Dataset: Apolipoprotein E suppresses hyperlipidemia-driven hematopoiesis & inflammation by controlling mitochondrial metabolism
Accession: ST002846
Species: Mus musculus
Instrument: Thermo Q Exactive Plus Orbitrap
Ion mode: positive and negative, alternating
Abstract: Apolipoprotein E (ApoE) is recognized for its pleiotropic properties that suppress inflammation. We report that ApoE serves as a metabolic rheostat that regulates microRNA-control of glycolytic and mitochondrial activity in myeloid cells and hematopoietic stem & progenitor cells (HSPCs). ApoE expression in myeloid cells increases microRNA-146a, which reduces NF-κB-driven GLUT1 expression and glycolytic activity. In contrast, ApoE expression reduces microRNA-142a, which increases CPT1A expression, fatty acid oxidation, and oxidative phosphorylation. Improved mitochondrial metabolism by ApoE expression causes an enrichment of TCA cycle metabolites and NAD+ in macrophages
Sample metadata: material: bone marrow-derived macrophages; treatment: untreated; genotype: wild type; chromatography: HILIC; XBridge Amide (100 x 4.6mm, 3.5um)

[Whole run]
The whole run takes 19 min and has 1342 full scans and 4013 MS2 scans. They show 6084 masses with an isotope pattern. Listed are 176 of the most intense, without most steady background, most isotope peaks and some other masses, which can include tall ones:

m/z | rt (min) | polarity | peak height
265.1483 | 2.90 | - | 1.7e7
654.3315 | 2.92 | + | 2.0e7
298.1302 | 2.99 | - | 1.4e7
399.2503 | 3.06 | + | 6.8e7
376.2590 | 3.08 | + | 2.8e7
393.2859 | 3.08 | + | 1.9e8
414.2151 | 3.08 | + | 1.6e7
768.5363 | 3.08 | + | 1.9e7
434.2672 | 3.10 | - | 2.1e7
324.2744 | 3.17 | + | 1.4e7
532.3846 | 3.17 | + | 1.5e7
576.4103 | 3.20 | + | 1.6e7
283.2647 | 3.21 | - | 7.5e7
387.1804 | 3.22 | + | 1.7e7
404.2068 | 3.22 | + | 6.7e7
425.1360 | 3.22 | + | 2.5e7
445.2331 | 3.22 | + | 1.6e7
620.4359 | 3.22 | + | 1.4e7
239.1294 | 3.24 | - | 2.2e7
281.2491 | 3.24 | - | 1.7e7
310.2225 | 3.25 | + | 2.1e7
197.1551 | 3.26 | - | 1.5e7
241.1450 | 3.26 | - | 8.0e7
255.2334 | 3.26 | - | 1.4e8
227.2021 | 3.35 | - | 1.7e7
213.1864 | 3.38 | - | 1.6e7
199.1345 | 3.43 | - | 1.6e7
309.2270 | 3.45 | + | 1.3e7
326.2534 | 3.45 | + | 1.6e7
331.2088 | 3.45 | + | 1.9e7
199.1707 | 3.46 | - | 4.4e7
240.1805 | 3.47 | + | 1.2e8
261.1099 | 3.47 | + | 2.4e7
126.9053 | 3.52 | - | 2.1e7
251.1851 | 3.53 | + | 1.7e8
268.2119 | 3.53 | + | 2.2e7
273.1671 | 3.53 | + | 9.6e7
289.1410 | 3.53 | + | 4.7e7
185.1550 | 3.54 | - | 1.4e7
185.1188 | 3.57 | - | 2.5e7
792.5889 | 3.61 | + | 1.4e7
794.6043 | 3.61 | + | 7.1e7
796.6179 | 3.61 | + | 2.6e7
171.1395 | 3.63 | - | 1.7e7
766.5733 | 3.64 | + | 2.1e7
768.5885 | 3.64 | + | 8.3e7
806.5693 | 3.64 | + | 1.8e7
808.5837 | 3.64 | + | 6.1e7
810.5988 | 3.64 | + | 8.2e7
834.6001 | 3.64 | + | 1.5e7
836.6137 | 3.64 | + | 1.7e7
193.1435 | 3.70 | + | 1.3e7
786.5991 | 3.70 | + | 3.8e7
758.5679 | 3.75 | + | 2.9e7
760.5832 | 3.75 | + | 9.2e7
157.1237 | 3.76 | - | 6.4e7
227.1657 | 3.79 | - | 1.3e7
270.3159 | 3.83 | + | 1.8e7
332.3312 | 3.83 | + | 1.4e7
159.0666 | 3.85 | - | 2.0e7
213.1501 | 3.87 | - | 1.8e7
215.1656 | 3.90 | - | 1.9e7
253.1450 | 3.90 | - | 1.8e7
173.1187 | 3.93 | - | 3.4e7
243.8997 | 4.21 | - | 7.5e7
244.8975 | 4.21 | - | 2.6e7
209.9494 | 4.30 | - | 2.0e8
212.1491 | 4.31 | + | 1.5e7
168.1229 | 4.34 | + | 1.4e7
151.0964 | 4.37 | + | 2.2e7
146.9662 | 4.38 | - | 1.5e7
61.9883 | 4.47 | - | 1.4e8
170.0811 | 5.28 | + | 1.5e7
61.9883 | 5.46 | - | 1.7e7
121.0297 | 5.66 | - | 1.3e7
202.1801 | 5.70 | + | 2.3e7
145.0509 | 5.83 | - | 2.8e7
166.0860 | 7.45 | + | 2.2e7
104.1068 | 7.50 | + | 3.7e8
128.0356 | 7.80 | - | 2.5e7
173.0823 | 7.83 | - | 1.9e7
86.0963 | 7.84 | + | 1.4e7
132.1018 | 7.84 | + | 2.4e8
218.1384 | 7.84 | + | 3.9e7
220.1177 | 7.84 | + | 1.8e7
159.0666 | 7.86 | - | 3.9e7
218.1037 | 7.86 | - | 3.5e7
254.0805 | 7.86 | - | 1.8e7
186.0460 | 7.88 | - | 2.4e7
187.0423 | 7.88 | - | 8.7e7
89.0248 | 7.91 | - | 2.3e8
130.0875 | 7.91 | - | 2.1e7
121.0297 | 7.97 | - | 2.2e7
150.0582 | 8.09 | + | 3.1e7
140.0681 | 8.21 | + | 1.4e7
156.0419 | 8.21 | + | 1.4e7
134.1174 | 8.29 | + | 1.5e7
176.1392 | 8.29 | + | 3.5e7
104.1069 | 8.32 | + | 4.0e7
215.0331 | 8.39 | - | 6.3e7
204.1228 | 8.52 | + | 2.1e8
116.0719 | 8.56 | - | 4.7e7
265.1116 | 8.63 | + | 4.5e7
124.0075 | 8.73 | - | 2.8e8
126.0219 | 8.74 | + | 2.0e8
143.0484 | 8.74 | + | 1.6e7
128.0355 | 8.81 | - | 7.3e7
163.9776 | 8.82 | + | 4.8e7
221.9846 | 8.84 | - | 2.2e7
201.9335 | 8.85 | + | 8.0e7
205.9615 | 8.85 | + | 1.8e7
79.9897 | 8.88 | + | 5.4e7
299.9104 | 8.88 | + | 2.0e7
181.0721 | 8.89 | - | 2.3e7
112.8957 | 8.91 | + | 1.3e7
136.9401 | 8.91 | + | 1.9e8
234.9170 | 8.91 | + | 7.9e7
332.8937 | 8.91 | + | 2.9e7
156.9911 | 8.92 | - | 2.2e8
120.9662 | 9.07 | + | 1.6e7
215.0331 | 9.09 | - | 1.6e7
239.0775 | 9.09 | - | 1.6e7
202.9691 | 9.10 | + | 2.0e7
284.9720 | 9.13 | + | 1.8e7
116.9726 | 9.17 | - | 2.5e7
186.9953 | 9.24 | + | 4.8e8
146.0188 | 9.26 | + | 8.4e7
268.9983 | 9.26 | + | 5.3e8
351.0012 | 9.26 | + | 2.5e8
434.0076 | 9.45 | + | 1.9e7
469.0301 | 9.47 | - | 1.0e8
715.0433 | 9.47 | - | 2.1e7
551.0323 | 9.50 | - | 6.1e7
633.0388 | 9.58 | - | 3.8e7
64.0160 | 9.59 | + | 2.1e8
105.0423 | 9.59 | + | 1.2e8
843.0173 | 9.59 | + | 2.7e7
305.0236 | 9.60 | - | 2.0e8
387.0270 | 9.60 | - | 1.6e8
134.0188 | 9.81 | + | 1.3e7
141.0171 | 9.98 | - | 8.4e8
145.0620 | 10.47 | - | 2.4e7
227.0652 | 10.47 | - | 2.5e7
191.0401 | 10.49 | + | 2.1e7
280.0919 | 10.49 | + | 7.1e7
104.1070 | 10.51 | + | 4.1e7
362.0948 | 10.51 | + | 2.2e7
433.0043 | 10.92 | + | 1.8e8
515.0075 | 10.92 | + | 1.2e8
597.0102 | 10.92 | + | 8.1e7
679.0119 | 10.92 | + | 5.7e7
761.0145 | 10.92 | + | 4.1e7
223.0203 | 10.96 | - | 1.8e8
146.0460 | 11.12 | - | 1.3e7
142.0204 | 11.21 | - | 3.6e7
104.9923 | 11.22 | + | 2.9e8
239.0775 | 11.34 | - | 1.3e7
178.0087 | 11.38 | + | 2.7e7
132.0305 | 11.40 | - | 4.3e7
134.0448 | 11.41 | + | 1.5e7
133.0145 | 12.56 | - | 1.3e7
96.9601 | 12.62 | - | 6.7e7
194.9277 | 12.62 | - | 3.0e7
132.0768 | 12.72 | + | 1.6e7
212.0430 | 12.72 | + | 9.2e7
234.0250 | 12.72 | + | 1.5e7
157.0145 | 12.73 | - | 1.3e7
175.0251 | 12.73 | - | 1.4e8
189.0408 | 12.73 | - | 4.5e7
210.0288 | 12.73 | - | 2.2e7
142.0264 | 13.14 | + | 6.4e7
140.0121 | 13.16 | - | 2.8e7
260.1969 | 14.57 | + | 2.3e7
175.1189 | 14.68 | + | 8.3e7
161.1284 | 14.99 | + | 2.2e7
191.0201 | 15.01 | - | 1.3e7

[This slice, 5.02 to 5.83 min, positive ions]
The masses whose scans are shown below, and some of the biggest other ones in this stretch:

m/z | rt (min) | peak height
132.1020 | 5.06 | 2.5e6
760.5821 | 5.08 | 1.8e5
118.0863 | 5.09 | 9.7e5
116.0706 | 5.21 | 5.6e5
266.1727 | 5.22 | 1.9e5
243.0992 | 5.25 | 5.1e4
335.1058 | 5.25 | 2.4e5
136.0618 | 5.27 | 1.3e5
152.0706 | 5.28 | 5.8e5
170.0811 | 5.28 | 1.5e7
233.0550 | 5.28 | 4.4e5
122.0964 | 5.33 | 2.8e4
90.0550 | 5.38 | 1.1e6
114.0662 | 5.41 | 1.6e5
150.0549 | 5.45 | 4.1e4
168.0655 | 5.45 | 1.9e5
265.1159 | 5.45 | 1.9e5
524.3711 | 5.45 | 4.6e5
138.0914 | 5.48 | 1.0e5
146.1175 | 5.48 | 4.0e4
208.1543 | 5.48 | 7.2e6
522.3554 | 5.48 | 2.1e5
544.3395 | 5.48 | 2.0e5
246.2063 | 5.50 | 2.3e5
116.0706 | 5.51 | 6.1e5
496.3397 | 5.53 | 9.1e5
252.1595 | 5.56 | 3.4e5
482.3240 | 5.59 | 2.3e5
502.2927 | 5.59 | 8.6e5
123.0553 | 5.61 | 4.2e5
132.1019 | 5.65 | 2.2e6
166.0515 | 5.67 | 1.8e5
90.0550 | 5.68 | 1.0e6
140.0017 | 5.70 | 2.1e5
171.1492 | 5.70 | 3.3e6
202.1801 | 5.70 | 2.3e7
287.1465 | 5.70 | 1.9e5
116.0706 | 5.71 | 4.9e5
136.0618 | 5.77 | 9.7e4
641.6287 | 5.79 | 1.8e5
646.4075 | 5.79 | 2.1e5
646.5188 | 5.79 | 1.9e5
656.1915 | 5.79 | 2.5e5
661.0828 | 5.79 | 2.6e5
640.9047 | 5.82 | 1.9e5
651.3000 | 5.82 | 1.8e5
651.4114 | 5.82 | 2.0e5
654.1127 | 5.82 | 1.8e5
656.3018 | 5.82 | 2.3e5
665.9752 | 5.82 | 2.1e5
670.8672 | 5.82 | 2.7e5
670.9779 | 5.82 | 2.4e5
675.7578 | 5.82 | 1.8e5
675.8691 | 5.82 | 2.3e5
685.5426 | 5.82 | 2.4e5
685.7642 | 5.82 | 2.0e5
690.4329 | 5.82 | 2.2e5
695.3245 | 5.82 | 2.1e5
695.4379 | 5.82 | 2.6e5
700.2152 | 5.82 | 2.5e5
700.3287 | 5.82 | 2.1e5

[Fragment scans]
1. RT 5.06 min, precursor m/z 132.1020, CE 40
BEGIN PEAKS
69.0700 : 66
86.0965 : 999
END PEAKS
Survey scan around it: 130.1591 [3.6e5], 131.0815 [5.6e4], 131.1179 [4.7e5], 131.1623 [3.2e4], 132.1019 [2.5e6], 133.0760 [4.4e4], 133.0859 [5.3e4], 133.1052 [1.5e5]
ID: C6H14NO2+; most likely C6H13NO2 as [M+H]+. No structure assigned.
Peak assignments:
  69.0700 = C5H9+ (loss of CH5NO2)
  86.0965 = C5H12N+ (loss of CH2O2)
Candidates for C6H13NO2 [M+H]+, with the chance of each:
  Leucine, CC(C)CC(N)C(=O)O, p=0.36
  Isoleucine, CCC(C)C(N)C(=O)O, p=0.08
  Norleucine, CCCCC(N)C(=O)O, p=0.04
  none of these, p=0.52

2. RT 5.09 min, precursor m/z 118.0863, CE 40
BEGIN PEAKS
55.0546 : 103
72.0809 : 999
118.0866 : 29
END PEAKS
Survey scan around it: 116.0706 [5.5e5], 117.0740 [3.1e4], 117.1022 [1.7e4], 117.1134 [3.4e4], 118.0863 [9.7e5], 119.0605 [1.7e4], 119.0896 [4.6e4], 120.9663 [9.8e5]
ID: Ion formula C5H12NO2+; adduct and structure open.
Peak assignments:
  55.0546 = C4H7+ (loss of CH5NO2)
  72.0809 = C4H10N+ (loss of CH2O2)
  118.0866 = precursor

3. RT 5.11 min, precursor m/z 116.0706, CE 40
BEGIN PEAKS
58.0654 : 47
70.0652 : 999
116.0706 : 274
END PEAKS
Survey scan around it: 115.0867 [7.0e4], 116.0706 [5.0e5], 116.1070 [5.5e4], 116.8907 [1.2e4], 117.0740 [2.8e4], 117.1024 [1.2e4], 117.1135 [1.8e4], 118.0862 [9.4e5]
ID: [M+H]+ of C5H9NO2; probably Proline, O=C(O)C1CCCN1 or a near isomer.
Peak assignments:
  58.0654 = C3H8N+ (loss of C2H2O2)
  70.0652 = C4H8N+ (loss of CH2O2)
  116.0706 = precursor
Candidates for C5H9NO2 [M+H]+, with the chance of each:
  Proline, O=C(O)C1CCCN1, p=0.49
  none of these, p=0.51

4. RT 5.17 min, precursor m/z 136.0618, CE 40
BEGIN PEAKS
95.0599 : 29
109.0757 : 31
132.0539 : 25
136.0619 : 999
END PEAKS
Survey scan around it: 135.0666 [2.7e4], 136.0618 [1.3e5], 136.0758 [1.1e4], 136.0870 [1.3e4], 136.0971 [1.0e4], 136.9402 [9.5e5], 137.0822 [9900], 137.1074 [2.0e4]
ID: Ion formula probably C5H6N5+.

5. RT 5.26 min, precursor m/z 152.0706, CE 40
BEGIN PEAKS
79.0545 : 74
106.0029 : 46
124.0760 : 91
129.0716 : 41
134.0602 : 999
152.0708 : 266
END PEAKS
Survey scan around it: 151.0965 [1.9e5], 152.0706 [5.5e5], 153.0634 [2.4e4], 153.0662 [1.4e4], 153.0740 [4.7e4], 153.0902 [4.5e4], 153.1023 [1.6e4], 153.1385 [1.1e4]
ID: Ion formula C8H10NO2+; adduct and structure open.
Peak assignments:
  79.0545 = C6H7+ (loss of C2H3NO2)
  124.0760 = C7H10NO+ (loss of CO)
  134.0602 = C8H8NO+ (loss of H2O)
  152.0708 = precursor

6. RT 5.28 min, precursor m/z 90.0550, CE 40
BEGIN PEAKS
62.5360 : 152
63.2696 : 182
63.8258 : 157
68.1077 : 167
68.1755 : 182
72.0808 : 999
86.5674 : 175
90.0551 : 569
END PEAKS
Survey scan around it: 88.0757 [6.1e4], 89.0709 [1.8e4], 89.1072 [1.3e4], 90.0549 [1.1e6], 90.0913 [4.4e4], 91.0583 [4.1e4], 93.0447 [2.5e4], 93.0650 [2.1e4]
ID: Ion formula C3H8NO2+; adduct and structure open. This scan alone may not settle the call. Much of the strong signal is not assigned to this ion.

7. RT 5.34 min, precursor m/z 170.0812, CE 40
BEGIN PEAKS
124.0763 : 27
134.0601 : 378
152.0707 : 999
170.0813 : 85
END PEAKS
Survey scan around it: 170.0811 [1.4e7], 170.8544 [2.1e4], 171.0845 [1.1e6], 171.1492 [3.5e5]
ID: [M+H]+ of C8H11NO3; probably pyridoxine, Cc1ncc(CO)c(CO)c1O or a near isomer. Likely class: Pyridines and derivatives.
Peak assignments:
  134.0601 = C8H8NO+ (loss of 2 H2O)
  152.0707 = C8H10NO2+ (loss of H2O)
  170.0813 = precursor
Candidates for C8H11NO3 [M+H]+, with the chance of each:
  pyridoxine, Cc1ncc(CO)c(CO)c1O, p=0.45
  none of these, p=0.55

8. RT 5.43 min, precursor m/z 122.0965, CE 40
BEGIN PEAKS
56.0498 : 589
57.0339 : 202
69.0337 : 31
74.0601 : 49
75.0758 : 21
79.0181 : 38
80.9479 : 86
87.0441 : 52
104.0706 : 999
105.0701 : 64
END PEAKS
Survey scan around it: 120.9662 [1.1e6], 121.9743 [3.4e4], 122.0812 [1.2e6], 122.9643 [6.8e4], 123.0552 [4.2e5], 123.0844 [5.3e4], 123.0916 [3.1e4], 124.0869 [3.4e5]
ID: Ion formula C8H12N+; adduct and structure open. The spectrum may be mixed.

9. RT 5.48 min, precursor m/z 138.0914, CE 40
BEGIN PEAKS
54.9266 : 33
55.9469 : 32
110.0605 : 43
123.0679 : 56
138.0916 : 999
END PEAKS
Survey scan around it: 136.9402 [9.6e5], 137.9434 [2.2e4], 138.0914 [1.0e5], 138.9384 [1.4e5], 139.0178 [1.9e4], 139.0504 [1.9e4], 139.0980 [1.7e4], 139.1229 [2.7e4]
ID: C8H12NO+; most likely C8H11NO as [M+H]+. No structure assigned.
Peak assignments:
  110.0605 = C6H8NO+ (loss of C2H4)
  123.0679 = C7H9NO+•
  138.0916 = precursor
Candidates for C8H11NO [M+H]+, with the chance of each:
  2-Ethyl-3-hydroxy-6-methylpyridine, CCc1nc(C)ccc1O, p=0.48
  2-methyl-6-(methylamino)phenol, CNc1cccc(C)c1O, p=0.05
  4-Dimethylaminophenol, CN(C)c1ccc(O)cc1, p=0.05
  none of these, p=0.42

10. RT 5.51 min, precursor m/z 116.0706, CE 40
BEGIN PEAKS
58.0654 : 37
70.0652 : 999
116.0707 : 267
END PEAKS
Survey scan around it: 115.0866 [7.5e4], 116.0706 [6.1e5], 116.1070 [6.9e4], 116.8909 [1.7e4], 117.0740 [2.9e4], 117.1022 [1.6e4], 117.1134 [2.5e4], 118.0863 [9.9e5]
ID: [M+H]+ of C5H9NO2; probably Proline, O=C(O)C1CCCN1 or a near isomer.
Peak assignments:
  70.0652 = C4H8N+ (loss of CH2O2)
  116.0707 = precursor
Candidates for C5H9NO2 [M+H]+, with the chance of each:
  Proline, O=C(O)C1CCCN1, p=0.49
  none of these, p=0.51

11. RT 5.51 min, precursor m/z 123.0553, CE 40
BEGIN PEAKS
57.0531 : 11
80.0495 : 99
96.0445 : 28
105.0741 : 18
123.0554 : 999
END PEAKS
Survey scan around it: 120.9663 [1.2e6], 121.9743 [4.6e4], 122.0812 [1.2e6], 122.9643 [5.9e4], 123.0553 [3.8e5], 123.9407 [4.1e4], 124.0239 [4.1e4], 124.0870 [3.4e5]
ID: Tentatively Nicotinamide, NC(=O)c1cccnc1 or a related isomer (C6H6N2O, [M+H]+). Likely class: Pyridines and derivatives.
Peak assignments:
  80.0495 = C5H6N+ (loss of HNCO)
  96.0445 = C5H6NO+ (loss of HCN)
  123.0554 = precursor
Candidates for C6H6N2O [M+H]+, with the chance of each:
  Nicotinamide, NC(=O)c1cccnc1, p=0.45
  Isonicotinamide, NC(=O)c1ccncc1, p=0.03
  none of these, p=0.52

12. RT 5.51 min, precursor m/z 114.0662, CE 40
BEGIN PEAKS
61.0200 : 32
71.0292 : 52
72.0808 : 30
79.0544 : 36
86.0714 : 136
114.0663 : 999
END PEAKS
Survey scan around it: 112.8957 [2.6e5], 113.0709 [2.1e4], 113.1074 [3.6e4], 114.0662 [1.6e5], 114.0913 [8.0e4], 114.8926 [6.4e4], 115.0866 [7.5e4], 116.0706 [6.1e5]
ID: C4H8N3O+; most likely C4H7N3O as [M+H]+. No structure assigned.

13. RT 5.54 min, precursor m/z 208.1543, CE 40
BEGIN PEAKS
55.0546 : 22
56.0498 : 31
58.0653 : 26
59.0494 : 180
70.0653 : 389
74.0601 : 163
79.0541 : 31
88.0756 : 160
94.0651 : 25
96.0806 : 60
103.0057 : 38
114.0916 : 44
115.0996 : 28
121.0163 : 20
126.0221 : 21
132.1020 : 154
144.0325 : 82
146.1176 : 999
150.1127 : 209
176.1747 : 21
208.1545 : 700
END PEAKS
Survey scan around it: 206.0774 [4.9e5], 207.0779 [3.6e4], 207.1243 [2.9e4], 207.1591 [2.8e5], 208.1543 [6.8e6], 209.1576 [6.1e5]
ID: Ion formula C9H22NO4+; adduct and structure open.
Peak assignments:
  59.0494 = C3H7O+
  70.0653 = C4H8N+
  74.0601 = C3H8NO+
  88.0756 = C4H10NO+
  96.0806 = C6H10N+
  114.0916 = C6H12NO+
  132.1020 = C6H14NO2+ (loss of C3H8O2)
  146.1176 = C7H16NO2+ (loss of C2H6O2)
  150.1127 = C6H16NO3+ (loss of C3H6O)
  208.1545 = precursor
Candidates for C9H22NO4 [M]+, with the chance of each:
  tris(2-hydroxyethyl)-(2-hydroxypropyl)azanium, CC(O)C[N+](CCO)(CCO)CCO, p=0.19
  none of these, p=0.81

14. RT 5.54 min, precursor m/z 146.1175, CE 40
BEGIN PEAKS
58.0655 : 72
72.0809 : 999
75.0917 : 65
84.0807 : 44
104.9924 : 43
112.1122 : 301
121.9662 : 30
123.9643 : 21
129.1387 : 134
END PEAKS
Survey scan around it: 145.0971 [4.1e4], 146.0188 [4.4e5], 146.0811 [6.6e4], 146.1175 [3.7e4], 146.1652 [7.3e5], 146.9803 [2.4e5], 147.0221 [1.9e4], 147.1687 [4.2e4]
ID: Comes out with scan 13, which has this ion among its fragments, so it may be a piece broken off in the ion source. Going by this scan only: Ion formula C7H16NO2+; adduct and structure open. Likely class: Carboxylic acids and derivatives.
Peak assignments:
  58.0655 = C3H8N+ (loss of C4H8O2)
  72.0809 = C4H10N+ (loss of C3H6O2)
  84.0807 = C5H10N+ (loss of C2H6O2)

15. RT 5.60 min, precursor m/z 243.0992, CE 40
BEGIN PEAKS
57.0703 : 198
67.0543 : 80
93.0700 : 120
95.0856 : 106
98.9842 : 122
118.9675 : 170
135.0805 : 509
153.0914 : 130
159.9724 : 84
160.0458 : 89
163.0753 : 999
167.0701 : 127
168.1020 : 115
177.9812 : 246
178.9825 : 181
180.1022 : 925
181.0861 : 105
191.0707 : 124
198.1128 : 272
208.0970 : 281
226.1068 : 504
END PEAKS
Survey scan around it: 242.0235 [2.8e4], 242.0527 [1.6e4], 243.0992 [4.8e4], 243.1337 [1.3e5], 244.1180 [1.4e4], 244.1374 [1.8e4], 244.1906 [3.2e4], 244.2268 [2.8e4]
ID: C8H20O6P+; most likely C8H19O6P as [M+H]+. No structure assigned. Much of the strong signal is not assigned to this ion. The spectrum may be mixed.

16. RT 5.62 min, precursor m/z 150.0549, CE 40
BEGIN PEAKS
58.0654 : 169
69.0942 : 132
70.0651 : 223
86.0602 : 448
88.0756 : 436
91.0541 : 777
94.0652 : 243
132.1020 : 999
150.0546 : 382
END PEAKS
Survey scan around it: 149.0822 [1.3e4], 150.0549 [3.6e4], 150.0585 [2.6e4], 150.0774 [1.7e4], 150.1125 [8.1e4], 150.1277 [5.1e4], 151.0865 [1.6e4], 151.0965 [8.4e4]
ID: Ion formula C8H8NO2+; adduct and structure open. The spectrum may be mixed.

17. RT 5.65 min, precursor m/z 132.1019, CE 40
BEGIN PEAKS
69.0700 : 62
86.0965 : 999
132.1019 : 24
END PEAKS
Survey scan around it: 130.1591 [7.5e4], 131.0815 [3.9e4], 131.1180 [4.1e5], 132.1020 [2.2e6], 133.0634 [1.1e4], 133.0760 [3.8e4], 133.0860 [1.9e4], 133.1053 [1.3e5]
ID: Tentatively Isoleucine, CCC(C)C(N)C(=O)O or a related isomer (C6H13NO2, [M+H]+).
Peak assignments:
  69.0700 = C5H9+ (loss of CH5NO2)
  86.0965 = C5H12N+ (loss of CH2O2)
  132.1019 = precursor
Candidates for C6H13NO2 [M+H]+, with the chance of each:
  Isoleucine, CCC(C)C(N)C(=O)O, p=0.32
  Leucine, CC(C)CC(N)C(=O)O, p=0.09
  Norleucine, CCCCC(N)C(=O)O, p=0.03
  none of these, p=0.56

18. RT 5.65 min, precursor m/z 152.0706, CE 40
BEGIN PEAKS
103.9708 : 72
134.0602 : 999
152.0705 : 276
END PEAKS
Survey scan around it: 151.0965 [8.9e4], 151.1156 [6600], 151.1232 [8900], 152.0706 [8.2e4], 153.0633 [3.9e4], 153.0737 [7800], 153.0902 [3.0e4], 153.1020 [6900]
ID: This mass peaks at the same time as that of scan 7, and together they fit one molecule, C8H11NO3, as [M+H]+ there and [M+H-H2O]+ here. That would make the ion C8H10NO2+.
Peak assignments:
  134.0602 = C8H8NO+ (loss of H2O)
  152.0705 = precursor
Candidates for C8H9NO2 [M+H]+, with the chance of each:
  2-Amino-3-methylbenzoic acid, Cc1cccc(C(=O)O)c1N, p=0.10
  none of these, p=0.90

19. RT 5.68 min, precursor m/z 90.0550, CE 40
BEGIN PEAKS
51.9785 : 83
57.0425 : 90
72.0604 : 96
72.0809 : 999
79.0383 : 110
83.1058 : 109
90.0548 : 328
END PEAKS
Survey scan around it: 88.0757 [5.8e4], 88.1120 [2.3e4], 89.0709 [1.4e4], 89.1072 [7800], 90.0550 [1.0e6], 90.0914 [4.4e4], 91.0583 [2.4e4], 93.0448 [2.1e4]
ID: Ion formula probably C3H8NO2+. Much of the strong signal is not assigned to this ion.

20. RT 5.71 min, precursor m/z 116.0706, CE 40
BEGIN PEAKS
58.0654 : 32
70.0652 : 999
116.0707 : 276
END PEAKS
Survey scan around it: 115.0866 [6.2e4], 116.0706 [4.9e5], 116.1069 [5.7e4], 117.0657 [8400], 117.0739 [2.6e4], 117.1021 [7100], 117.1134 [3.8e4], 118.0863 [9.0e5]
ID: [M+H]+ of C5H9NO2; probably Proline, O=C(O)C1CCCN1 or a near isomer.
Peak assignments:
  70.0652 = C4H8N+ (loss of CH2O2)
  116.0707 = precursor
Candidates for C5H9NO2 [M+H]+, with the chance of each:
  Proline, O=C(O)C1CCCN1, p=0.49
  none of these, p=0.51

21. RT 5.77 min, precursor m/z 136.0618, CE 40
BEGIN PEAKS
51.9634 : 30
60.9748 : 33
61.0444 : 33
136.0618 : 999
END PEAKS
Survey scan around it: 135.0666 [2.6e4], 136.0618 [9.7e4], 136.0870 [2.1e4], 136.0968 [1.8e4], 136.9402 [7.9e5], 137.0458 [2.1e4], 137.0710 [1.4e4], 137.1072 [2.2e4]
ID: Ion formula probably C5H6N5+.

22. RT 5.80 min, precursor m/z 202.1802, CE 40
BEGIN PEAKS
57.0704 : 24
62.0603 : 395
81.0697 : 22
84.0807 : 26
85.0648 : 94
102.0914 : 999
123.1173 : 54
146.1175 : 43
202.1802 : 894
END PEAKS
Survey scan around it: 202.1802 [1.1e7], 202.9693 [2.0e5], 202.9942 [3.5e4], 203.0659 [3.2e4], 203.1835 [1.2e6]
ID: [M+H]+ of 4-Hydroxy-1-(2-hydroxyethyl)-2,2,6,6-tetramethylpiperidine (C11H23NO2); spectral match. C(CO)N1C(C)(C)CC(O)CC1(C)C.
Peak assignments:
  62.0603 = C2H8NO+
  81.0697 = C6H9+
  84.0807 = C5H10N+ tetrahydropyridinium (piperidine type)
  85.0648 = C5H9O+
  102.0914 = C5H12NO+
  123.1173 = C9H15+
  146.1175 = C7H16NO2+ (loss of C4H8)
  202.1802 = precursor

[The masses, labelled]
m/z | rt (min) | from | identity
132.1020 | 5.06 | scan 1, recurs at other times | probably C6H13NO2 [M+H]+ (perhaps background, or a peak's tail)
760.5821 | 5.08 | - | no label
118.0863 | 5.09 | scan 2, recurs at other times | C5H12NO2+ (perhaps background, or a peak's tail)
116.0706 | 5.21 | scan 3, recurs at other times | likely Proline or an isomer, C5H9NO2 [M+H]+ (perhaps background, or a peak's tail)
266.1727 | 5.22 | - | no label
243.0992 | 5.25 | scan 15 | probably C8H19O6P [M+H]+ (the spectrum may be mixed)
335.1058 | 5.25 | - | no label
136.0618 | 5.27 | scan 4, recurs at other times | tentatively C5H6N5+ (perhaps background, or a peak's tail)
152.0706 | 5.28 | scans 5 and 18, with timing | probably [M+H-H2O]+ of the molecule that gives 170.0811 (likely pyridoxine or an isomer)
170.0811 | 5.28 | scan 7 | likely pyridoxine or an isomer, C8H11NO3 [M+H]+
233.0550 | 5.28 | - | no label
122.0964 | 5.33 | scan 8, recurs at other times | probably C8H12N+ (the spectrum may be mixed) (perhaps background, or a peak's tail)
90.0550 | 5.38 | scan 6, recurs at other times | probably C3H8NO2+ (the spectrum may be mixed) (perhaps background, or a peak's tail)
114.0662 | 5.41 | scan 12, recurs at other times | probably C4H7N3O [M+H]+ (perhaps background, or a peak's tail)
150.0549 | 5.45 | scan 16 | probably C8H8NO2+ (the spectrum may be mixed)
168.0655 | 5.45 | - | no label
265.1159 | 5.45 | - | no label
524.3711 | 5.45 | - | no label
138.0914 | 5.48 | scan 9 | probably C8H11NO [M+H]+
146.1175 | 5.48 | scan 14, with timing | C7H16NO2+, probably an in-source fragment of the molecule that gives 208.1543 (C9H22NO4+)
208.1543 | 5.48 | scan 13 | C9H22NO4+
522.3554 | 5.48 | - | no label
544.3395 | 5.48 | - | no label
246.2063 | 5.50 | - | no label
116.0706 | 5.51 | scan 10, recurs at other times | likely Proline or an isomer, C5H9NO2 [M+H]+ (perhaps background, or a peak's tail)
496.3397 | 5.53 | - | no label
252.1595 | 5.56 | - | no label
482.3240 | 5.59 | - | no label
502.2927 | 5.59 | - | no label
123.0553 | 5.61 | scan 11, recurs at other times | tentatively Nicotinamide or an isomer, C6H6N2O [M+H]+ (perhaps background, or a peak's tail)
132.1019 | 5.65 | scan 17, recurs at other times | tentatively Isoleucine or an isomer, C6H13NO2 [M+H]+ (perhaps background, or a peak's tail)
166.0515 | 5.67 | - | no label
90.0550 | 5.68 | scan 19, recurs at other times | tentatively C3H8NO2+ (the spectrum may be mixed) (perhaps background, or a peak's tail)
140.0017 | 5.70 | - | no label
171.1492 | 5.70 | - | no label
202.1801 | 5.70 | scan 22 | putatively 4-Hydroxy-1-(2-hydroxyethyl)-2,2,6,6-tetramethylpiperidine, C11H23NO2 [M+H]+, usually a lab contaminant
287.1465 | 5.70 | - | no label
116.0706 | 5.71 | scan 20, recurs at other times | likely Proline or an isomer, C5H9NO2 [M+H]+ (perhaps background, or a peak's tail)
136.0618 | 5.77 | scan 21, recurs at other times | tentatively C5H6N5+ (perhaps background, or a peak's tail)
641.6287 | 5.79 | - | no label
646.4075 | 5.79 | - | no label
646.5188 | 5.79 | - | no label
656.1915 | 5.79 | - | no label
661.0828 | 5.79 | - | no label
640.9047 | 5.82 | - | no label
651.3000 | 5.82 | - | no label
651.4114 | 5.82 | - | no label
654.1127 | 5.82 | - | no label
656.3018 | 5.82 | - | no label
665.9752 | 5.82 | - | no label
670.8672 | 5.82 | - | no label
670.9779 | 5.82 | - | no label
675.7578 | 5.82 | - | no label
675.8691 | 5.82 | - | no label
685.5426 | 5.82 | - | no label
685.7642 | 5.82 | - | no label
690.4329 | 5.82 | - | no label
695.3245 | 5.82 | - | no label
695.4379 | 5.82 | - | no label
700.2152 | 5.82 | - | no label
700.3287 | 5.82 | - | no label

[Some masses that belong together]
- At 5.28 min, 2 masses probably come from one molecule, likely pyridoxine or an isomer (C8H11NO3): 170.0811 [M+H]+ and 152.0706 [M+H-H2O]+.